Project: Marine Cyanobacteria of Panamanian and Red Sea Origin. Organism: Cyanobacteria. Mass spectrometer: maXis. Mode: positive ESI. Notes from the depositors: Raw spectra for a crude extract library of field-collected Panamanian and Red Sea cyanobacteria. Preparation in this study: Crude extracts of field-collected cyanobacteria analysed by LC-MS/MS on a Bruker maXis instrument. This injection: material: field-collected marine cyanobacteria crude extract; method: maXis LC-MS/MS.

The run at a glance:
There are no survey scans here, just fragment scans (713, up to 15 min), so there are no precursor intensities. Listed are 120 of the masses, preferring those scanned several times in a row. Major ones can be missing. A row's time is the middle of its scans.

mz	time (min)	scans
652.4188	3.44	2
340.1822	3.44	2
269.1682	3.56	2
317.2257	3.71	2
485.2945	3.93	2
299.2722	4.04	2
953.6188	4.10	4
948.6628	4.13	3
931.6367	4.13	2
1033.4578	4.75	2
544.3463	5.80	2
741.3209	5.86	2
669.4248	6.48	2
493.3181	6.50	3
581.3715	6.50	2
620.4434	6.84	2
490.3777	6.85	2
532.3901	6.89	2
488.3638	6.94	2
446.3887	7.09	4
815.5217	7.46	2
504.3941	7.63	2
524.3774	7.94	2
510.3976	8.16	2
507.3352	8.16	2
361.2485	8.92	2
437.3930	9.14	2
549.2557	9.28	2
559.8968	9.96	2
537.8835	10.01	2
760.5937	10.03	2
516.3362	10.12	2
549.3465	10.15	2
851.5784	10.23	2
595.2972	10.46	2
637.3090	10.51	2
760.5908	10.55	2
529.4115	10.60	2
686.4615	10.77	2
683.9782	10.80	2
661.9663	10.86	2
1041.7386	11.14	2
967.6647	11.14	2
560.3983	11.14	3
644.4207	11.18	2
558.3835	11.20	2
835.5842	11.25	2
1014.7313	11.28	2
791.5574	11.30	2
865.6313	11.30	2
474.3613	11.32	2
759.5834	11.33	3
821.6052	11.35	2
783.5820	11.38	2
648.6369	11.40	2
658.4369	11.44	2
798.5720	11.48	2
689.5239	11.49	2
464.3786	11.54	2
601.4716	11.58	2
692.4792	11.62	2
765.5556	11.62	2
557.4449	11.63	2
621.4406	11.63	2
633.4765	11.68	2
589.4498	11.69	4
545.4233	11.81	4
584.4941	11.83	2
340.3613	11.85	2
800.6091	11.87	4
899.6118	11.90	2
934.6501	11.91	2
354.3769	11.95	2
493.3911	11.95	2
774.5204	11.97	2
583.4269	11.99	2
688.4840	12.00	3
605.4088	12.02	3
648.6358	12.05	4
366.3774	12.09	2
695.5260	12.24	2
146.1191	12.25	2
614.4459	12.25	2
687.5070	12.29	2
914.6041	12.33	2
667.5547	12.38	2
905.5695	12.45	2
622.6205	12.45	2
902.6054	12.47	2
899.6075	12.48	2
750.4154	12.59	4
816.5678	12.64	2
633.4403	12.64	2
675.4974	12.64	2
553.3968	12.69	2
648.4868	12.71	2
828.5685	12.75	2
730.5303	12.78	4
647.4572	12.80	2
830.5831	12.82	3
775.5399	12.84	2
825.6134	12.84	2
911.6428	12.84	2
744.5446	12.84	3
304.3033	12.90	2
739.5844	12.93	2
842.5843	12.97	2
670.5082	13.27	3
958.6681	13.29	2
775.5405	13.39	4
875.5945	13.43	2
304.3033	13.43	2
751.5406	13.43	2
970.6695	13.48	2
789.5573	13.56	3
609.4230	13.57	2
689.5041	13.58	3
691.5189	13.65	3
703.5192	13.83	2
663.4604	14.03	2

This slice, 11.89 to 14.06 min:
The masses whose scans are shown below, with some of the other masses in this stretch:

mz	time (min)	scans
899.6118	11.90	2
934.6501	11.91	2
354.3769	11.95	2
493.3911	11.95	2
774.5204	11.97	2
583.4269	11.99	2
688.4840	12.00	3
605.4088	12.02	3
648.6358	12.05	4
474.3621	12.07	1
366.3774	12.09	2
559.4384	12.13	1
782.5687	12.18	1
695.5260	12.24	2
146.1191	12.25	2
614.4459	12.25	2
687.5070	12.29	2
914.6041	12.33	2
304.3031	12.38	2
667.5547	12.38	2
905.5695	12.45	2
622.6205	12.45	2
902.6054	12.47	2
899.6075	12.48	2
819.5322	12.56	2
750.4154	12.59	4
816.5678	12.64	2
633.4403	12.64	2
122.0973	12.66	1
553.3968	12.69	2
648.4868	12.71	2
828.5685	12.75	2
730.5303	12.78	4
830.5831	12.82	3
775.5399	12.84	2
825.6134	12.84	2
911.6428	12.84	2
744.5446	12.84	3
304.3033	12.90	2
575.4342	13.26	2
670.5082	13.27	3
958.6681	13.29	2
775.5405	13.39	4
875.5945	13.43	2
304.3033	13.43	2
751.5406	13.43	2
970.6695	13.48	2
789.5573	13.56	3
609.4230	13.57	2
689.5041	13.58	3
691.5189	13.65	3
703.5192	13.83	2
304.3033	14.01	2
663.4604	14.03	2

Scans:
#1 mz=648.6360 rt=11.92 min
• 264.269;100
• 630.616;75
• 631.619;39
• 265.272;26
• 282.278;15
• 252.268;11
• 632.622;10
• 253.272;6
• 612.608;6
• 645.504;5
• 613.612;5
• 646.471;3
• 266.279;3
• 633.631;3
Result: Likely formula C42H81NO3 ([M+H]+, ion C42H82NO3+). Likely class: Sphingolipids.
Fragment ions: m/z 252.268 C17H34N+ | m/z 264.269 C18H34N+ | m/z 282.278 C18H36NO+ | m/z 612.608 C42H78NO+ (2 H2O lost) | m/z 630.616 C42H80NO2+ (H2O lost)

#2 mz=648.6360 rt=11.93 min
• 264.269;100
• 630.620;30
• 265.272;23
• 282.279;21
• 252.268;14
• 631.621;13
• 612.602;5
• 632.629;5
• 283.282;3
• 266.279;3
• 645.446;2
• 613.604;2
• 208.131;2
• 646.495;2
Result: Likely formula C42H81NO3 ([M+H]+, ion C42H82NO3+). Likely class: Sphingolipids.
Fragment ions: m/z 252.268 C17H34N+ | m/z 264.269 C18H34N+ | m/z 282.279 C18H36NO+ | m/z 612.602 C42H78NO+ (2 H2O lost) | m/z 630.620 C42H80NO2+ (H2O lost)

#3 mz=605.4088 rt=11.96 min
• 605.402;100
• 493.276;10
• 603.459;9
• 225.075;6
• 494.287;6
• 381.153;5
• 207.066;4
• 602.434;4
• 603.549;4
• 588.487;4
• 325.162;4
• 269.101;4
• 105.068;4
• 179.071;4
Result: Ion formula probably C33H58NaO8+. A better scan would help confirm this.
Fragment ions: m/z 179.071 C10H11O3+ | m/z 207.066 C11H11O4+ | m/z 381.153 C17H26NaO8+ | m/z 493.276 C25H42NaO8+ (C8H16 lost) | m/z 605.402 C33H58NaO8+ (precursor)

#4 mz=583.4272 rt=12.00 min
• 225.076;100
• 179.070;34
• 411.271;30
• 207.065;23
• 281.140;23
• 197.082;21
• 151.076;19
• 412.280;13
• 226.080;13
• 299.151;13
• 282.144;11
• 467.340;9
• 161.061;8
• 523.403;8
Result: Ion formula probably C33H59O8+. Another ion of the same compound would help confirm this.
Fragment ions: m/z 151.076 C9H11O2+ | m/z 161.061 C10H9O2+ | m/z 179.070 C10H11O3+ | m/z 197.082 C10H13O4+ | m/z 207.065 C11H11O4+ | m/z 225.076 C11H13O5+ | m/z 281.140 C15H21O5+ | m/z 299.151 C15H23O6+ | m/z 411.271 C23H39O6+ (C10H20O2 lost) | m/z 467.340 C27H47O6+ (C6H12O2 lost) | m/z 523.403 C31H55O6+ (C2H4O2 lost)

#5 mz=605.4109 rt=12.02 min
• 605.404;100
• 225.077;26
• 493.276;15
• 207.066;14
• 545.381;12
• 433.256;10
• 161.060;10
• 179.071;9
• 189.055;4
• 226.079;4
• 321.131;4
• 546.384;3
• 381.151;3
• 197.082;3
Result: Ion formula probably C33H58NaO8+.
Fragment ions: m/z 161.060 C10H9O2+ | m/z 179.071 C10H11O3+ | m/z 189.055 C11H9O3+ | m/z 197.082 C10H13O4+ | m/z 207.066 C11H11O4+ | m/z 225.077 C11H13O5+ | m/z 381.151 C17H26NaO8+ | m/z 433.256 C23H38NaO6+ (C10H20O2 lost) | m/z 493.276 C25H42NaO8+ (C8H16 lost) | m/z 545.381 C31H54NaO6+ (C2H4O2 lost) | m/z 605.404 C33H58NaO8+ (precursor)

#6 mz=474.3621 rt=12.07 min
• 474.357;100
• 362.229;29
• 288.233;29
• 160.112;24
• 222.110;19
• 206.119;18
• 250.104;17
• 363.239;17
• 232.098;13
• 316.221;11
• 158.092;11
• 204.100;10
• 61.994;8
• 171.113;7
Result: Ion formula probably C29H48NO4+. Likely class: Piperidines.
Fragment ions: m/z 160.112 C11H14N+ | m/z 206.119 C12H16NO2+ | m/z 232.098 C13H14NO3+ | m/z 288.233 C19H30NO+ (C10H18O3 lost) | m/z 362.229 C21H32NO4+ (C8H16 lost) | m/z 474.357 C29H48NO4+ (precursor)

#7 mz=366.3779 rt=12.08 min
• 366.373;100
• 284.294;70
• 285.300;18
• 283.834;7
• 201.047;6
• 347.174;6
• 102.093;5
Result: [M+H]+ of C24H47NO; probably N-cyclohexyloctadecanamide, CCCCCCCCCCCCCCCCCC(=O)NC1CCCCC1 or a near isomer.
Fragment ions: m/z 102.093 C5H12NO+ | m/z 284.294 C18H38NO+ (C6H10 lost) | m/z 366.373 C24H48NO+ (precursor)

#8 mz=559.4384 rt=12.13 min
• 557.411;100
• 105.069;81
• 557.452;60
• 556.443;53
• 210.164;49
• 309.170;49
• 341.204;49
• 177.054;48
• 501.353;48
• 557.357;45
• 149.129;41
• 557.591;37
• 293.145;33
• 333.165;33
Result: Ion formula probably C33H60NaO5+. Another ion of the same compound would help confirm this.

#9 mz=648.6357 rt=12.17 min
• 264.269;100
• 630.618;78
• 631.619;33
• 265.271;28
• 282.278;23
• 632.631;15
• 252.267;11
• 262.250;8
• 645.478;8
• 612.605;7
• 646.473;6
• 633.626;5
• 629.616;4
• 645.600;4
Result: Likely formula C42H81NO3 ([M+H]+, ion C42H82NO3+). Likely class: Sphingolipids.
Fragment ions: m/z 252.267 C17H34N+ | m/z 262.250 C18H32N+ | m/z 264.269 C18H34N+ | m/z 282.278 C18H36NO+ | m/z 612.605 C42H78NO+ (2 H2O lost) | m/z 630.618 C42H80NO2+ (H2O lost)

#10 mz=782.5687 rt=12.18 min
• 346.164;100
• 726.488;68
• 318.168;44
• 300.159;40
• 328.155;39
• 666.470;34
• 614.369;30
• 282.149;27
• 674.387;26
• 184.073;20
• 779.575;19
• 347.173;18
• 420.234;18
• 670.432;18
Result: A weak lead: PC 36:4, C44H80NO8P, [M+H]+.
Fragment ions: m/z 184.073 C5H15NO4P+ | m/z 666.470 C41H65NO4P+

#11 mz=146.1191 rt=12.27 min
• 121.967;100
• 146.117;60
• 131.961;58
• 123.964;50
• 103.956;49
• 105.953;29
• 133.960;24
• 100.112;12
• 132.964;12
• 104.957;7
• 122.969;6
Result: Likely inorganic or metal-containing ion.

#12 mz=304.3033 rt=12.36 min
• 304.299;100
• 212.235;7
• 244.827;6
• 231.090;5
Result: Ion formula probably C21H38N+. A better scan would help confirm this.

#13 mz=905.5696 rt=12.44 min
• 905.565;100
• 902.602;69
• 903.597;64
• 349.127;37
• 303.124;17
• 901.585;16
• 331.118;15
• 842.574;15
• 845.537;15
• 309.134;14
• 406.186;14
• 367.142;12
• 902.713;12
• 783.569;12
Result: Ion formula probably C55H75N4O7+. The selected precursor is its M+2 isotope peak.

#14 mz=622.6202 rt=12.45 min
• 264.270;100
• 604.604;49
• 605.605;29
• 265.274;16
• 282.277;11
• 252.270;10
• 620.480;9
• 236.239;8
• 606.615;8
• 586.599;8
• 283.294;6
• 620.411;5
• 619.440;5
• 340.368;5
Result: A weak lead: Cer 40:1;O2, C40H79NO3, [M+H]+.
Fragment ions: m/z 236.239 C16H30N+ | m/z 252.270 C17H34N+ | m/z 264.270 C18H34N+ | m/z 282.277 C18H36NO+ | m/z 586.599 C40H76NO+ (2 H2O lost) | m/z 604.604 C40H78NO2+ (H2O lost)

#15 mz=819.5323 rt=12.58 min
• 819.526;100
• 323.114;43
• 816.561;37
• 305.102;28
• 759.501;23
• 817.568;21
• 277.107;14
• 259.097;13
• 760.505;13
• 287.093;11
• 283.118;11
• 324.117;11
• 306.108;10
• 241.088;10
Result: Likely formula C44H76O12 ([M+Na]+, ion C44H76NaO12+).
Fragment ions: m/z 241.088 C15H13O3+ | m/z 287.093 C16H15O5+ | m/z 759.501 C42H72NaO10+ (C2H4O2 lost) | m/z 819.526 C44H76NaO12+ (precursor)

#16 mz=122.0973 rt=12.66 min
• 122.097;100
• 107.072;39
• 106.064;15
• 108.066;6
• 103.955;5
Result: Tentatively N,N-Dimethylaniline, CN(C)c1ccccc1 (C8H11N, [M+H]+).
Chance of each structure for C8H11N [M+H]+: N,N-Dimethylaniline, CN(C)c1ccccc1 (0.64) | something else (0.36)
Fragment ions: m/z 106.064 C7H8N+ (CH4 lost) | m/z 122.097 C8H12N+ (precursor)

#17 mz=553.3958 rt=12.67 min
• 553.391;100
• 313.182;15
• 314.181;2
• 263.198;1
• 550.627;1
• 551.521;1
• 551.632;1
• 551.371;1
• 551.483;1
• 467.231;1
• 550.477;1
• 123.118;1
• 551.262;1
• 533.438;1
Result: Ion formula probably C30H58NaO5S+. Another ion of the same compound would help confirm this.

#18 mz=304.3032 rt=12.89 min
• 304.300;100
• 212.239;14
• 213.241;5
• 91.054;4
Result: Ion formula probably C21H38N+.
Fragment ions: m/z 91.054 C7H7+ | m/z 212.239 C14H30N+ (C7H8 lost) | m/z 304.300 C21H38N+ (precursor)

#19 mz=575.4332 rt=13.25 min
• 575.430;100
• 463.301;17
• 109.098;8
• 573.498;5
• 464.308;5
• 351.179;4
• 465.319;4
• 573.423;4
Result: Likely formula C33H60O6 ([M+Na]+, ion C33H60NaO6+).
Chance of each structure for C33H60O6 [M+Na]+: tris(2-ethylhexyl) cyclohexane-1,2,4-tricarboxylate, CCCCC(CC)COC(=O)C1CCC(C(=O)OCC(CC)CCCC)C(C(=O)OCC(CC)CCCC)C1 (0.24) | tris(2-ethylhexyl) cyclohexane-1,3,5-tricarboxylate, CCCCC(CC)COC(=O)C1CC(C(=O)OCC(CC)CCCC)CC(C(=O)OCC(CC)CCCC)C1 (0.10) | tris(2-ethylhexyl) cyclohexane-1,2,3-tricarboxylate, CCCCC(CC)COC(=O)C1CCCC(C(=O)OCC(CC)CCCC)C1C(=O)OCC(CC)CCCC (0.04) | tris(6-methylheptyl) cyclohexane-1,2,4-tricarboxylate, CC(C)CCCCCOC(=O)C1CCC(C(=O)OCCCCCC(C)C)C(C(=O)OCCCCCC(C)C)C1 (0.03) | something else (0.59)
Fragment ions: m/z 351.179 C17H28NaO6+ | m/z 463.301 C25H44NaO6+ (C8H16 lost) | m/z 575.430 C33H60NaO6+ (precursor)

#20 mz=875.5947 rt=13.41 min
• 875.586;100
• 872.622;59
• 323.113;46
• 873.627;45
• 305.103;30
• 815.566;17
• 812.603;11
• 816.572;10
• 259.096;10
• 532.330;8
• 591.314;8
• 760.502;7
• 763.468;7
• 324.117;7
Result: Ion formula probably C48H84NaO12+.
Fragment ions: m/z 591.314 C30H48NaO10+ | m/z 763.468 C40H68NaO12+ (C8H16 lost) | m/z 815.566 C46H80NaO10+ (C2H4O2 lost) | m/z 875.586 C48H84NaO12+ (precursor)

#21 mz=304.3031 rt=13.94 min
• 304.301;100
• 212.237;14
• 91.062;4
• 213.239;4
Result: Ion formula probably C21H38N+. A better scan would help confirm this.
Fragment ions: m/z 212.237 C14H30N+ (C7H8 lost) | m/z 304.301 C21H38N+ (precursor)

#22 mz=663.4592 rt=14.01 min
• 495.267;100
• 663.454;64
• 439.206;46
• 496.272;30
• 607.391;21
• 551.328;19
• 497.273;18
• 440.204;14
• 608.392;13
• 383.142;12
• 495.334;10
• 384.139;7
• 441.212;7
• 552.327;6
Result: [M+H]+ of C42H63O4P, probably Tris(2,4-di-tert-butylphenyl)phosphate, CC(C)(C)c1ccc(OP(=O)(Oc2ccc(C(C)(C)C)cc2C(C)(C)C)Oc2ccc(C(C)(C)C)cc2C(C)(C)C)c(C(C)(C)C)c1. Likely class: Organic phosphoric acids and derivatives.
Chance of each structure for C42H63O4P [M+H]+: Tris(2,4-di-tert-butylphenyl)phosphate, CC(C)(C)c1ccc(OP(=O)(Oc2ccc(C(C)(C)C)cc2C(C)(C)C)Oc2ccc(C(C)(C)C)cc2C(C)(C)C)c(C(C)(C)C)c1 (0.82) | something else (0.18)
Fragment ions: m/z 383.142 C22H24O4P+ | m/z 439.206 C26H32O4P+ | m/z 495.267 C30H40O4P+ (C12H24 lost) | m/z 551.328 C34H48O4P+ (C8H16 lost) | m/z 607.391 C38H56O4P+ (C4H8 lost) | m/z 663.454 C42H64O4P+ (precursor)

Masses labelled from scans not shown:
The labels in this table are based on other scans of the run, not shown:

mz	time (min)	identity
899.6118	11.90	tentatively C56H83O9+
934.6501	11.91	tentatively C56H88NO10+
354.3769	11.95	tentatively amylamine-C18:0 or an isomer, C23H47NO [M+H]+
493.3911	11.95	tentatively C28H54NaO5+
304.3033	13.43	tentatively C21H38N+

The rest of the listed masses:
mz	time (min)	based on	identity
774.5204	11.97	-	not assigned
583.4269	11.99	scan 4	tentatively C33H59O8+
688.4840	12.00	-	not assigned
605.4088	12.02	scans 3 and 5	tentatively C33H58NaO8+
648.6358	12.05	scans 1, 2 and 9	probably C42H81NO3 [M+H]+
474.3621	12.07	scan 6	tentatively C29H48NO4+
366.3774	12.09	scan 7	likely N-cyclohexyloctadecanamide or an isomer, C24H47NO [M+H]+, usually a lab contaminant
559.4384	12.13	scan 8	tentatively C33H60NaO5+
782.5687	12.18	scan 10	tentatively PC 36:4, C44H80NO8P [M+H]+
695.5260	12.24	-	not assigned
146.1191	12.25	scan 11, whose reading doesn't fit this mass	not assigned
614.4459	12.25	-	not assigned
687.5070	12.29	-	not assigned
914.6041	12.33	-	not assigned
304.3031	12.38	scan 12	tentatively C21H38N+
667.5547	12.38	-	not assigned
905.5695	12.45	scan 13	perhaps an isotope peak of C55H75N4O7+
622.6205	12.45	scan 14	tentatively Cer 40:1;O2, C40H79NO3 [M+H]+
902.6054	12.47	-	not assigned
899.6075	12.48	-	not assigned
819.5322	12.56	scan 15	probably C44H76O12 [M+Na]+
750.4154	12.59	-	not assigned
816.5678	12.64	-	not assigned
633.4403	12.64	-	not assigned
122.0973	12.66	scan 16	tentatively N,N-Dimethylaniline, C8H11N [M+H]+, usually a lab contaminant
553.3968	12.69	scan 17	tentatively C30H58NaO5S+
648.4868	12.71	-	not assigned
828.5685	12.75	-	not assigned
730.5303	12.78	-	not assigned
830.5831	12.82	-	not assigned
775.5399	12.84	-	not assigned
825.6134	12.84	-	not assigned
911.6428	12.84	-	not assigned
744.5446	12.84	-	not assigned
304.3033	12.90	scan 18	tentatively C21H38N+
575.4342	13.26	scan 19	probably C33H60O6 [M+Na]+
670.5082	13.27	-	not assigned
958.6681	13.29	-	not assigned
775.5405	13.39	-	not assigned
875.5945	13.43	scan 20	tentatively C48H84NaO12+
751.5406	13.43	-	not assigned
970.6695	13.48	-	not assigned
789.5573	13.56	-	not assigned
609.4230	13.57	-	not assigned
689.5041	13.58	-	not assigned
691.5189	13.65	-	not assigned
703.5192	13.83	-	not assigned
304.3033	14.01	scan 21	tentatively C21H38N+
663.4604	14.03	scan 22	likely Tris(2,4-di-tert-butylphenyl)phosphate, C42H63O4P [M+H]+, usually a lab contaminant